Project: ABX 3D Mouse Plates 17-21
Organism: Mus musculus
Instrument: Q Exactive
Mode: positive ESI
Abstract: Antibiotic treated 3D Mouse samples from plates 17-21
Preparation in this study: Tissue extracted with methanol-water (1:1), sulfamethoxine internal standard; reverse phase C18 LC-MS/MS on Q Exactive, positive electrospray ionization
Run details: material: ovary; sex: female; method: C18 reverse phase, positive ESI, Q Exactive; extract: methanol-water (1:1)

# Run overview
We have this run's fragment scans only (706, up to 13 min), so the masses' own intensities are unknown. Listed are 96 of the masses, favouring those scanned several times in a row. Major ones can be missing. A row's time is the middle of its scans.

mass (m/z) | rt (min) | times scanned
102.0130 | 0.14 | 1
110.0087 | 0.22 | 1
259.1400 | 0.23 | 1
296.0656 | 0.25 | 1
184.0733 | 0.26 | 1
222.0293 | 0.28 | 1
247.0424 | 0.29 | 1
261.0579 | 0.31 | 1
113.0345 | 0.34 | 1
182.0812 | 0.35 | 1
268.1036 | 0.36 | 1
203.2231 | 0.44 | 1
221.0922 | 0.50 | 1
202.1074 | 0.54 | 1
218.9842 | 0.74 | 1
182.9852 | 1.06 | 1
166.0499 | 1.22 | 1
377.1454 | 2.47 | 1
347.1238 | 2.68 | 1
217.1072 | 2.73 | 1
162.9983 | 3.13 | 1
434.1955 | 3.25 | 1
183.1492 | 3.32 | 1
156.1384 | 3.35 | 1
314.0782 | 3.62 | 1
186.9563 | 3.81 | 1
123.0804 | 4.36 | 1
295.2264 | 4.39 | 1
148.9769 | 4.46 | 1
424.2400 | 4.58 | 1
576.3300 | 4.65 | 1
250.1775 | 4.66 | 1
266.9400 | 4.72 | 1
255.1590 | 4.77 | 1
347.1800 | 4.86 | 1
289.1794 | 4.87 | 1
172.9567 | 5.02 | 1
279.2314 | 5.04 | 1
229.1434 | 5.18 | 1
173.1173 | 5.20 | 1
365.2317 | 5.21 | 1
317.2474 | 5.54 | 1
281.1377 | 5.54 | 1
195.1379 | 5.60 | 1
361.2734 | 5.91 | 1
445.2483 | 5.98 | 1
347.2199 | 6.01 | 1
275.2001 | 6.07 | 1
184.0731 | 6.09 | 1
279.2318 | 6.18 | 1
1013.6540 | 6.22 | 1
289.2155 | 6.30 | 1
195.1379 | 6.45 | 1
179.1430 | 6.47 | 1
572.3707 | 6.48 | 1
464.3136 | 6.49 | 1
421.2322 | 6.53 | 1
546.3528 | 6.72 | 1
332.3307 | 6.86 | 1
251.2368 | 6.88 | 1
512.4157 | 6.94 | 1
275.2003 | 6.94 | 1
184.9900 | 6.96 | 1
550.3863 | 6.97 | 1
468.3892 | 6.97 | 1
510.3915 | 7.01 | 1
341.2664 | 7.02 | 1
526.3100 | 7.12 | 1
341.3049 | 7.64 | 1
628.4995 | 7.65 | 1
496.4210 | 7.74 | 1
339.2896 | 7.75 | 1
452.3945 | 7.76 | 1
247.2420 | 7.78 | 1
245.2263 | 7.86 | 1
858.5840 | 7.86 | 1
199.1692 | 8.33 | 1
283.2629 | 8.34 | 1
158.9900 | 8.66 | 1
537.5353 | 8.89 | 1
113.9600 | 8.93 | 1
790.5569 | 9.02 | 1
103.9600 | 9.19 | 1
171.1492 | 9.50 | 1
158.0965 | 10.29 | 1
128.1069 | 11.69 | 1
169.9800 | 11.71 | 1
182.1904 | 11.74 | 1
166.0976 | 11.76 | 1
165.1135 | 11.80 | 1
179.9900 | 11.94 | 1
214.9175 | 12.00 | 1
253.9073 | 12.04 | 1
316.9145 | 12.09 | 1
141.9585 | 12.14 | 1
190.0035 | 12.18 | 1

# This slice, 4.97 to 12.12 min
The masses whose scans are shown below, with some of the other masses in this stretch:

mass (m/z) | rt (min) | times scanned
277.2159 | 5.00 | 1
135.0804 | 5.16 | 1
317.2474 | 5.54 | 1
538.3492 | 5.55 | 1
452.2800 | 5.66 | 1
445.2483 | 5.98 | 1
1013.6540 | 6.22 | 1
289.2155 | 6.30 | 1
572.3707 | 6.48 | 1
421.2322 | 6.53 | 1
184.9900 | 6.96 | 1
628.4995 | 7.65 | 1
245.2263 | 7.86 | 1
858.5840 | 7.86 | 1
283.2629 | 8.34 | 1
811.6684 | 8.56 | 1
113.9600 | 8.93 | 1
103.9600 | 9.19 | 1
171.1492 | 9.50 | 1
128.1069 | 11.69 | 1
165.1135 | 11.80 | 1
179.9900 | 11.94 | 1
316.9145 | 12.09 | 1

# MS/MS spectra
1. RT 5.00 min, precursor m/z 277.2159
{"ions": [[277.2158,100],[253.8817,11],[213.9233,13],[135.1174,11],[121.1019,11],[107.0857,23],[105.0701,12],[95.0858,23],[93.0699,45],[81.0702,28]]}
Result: A weak lead: FA 18:3;O, C18H30O3, [M+H-H2O]+. (p = 0.69).
Peak formulas, by exact mass: 277.2158: precursor; 135.1174: C10H15+; 121.1019: C9H13+; 107.0857: C8H11+; 105.0701: C8H9+; 95.0858: C7H11+; 93.0699: C7H9+; 81.0702: C6H9+

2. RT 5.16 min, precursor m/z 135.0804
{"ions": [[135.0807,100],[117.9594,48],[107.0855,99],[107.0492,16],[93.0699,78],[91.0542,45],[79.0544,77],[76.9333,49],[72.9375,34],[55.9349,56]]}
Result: C9H11O+; most likely C9H10O as [M+H]+. No structure assigned. This scan alone may not settle the call. (p = 0.77).
Peak formulas, by exact mass: 135.0807: precursor; 107.0855: C8H11+; 107.0492: C7H7O+; 93.0699: C7H9+; 91.0542: C7H7+; 79.0544: C6H7+
Structure candidates for C9H10O [M+H]+, most likely first: 2-Phenylpropanal, CC(C=O)c1ccccc1 (0.20); Cinnamic alcohol, OCC=Cc1ccccc1 (0.06); 2,4-dimethyltetracyclo[3.2.0.02,7.04,6]heptan-3-one, CC12C(=O)C3(C)C4C1C2C43 (0.04); other (0.70)

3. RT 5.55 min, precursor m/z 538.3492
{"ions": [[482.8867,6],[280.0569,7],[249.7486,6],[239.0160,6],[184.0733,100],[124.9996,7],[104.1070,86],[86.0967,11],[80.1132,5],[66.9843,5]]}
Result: Probably LPC 18:1;O, C26H52NO8P, as [M+H]+. (p = 0.90).
Peak formulas, by exact mass: 280.0569: C9H15NO7P+; 184.0733: C5H15NO4P+; 124.9996: C2H6O4P+; 104.1070: C5H14NO+; 86.0967: C5H12N+

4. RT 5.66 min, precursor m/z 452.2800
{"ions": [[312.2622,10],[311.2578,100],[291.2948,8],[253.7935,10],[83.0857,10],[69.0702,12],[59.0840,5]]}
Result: Fragments with one fitting formula: 83.0857 C6H11+, 69.0702 C5H9+. Candidate ion formulas, none certain: C28H38NO4+, score 0.44.

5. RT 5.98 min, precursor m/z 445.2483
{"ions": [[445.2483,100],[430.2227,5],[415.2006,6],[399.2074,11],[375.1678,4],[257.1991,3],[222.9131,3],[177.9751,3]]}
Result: Best ion formula, uncertain: C28H33N2O3+. This scan alone may not settle the call.

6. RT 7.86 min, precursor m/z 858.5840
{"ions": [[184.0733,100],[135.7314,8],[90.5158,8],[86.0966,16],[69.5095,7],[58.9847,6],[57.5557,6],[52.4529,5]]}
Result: C46H85NO11P+; most likely C46H84NO11P as [M+H]+. No structure assigned. (p = 0.82).
Peak formulas, by exact mass: 184.0733: C5H15NO4P+; 86.0966: C5H12N+
Structure candidates, most likely first: CCCCCCC=CCCCCCCCCC=COCC(COP(=O)([O-])OCC[N+](C)(C)C)OC(=O)CCCCC(=O)CC1C(O)CC(O)C1C=CC(O)CCCCC as [M+H]+ (0.05); CCCCCCCCC=CCCCCCCCC(=O)OCC(COP(=O)([O-])OCC[N+](C)(C)C)OC(=O)CCCC=CCC1C(O)CC(O)C1C=CC(O)CCCCC as [M+H]+ (0.03); CCCCCCCCCCCCCCCCCC(=O)OCC(COP(=O)([O-])OCC[N+](C)(C)C)OC(=O)CCCC=CCC1C(O)CC(O)OC1C=CC(O)CCCCC as [M+H-H2O]+ (0.03); other (0.89)

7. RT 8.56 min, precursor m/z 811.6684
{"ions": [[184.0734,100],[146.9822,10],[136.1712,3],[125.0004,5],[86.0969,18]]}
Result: Probably SM 42:3;O2, C47H91N2O6P, as [M+H]+. (p = 0.75).
Peak formulas, by exact mass: 184.0734: C5H15NO4P+; 125.0004: C2H6O4P+; 86.0969: C5H12N+

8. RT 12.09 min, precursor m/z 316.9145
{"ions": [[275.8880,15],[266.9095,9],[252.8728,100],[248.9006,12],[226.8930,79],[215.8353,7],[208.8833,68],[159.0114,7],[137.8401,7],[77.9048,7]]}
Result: Reads as inorganic or metal-containing ion. (p = 0.80)

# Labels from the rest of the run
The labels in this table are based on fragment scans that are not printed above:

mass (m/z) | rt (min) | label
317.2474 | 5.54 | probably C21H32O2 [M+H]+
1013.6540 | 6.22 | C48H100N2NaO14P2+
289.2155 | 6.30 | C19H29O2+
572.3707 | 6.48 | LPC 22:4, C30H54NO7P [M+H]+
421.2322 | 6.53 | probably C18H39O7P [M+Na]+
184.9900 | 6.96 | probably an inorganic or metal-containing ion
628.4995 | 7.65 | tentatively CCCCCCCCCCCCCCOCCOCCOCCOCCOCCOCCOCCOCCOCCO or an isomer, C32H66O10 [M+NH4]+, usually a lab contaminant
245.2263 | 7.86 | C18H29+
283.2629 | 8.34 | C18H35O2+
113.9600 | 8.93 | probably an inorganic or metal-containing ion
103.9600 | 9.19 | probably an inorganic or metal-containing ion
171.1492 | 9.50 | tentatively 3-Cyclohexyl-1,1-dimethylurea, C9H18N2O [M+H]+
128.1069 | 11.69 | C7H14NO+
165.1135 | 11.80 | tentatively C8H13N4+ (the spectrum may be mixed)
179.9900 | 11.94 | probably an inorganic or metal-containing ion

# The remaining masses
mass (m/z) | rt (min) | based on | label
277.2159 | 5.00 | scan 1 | tentatively FA 18:3;O, C18H30O3 [M+H-H2O]+
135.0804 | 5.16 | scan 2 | probably C9H10O [M+H]+
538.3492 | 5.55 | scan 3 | likely LPC 18:1;O, C26H52NO8P [M+H]+
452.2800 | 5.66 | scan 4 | unknown
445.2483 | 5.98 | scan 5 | tentatively C28H33N2O3+
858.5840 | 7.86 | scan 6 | probably C46H84NO11P [M+H]+
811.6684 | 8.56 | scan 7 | likely SM 42:3;O2, C47H91N2O6P [M+H]+
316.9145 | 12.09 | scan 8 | probably an inorganic or metal-containing ion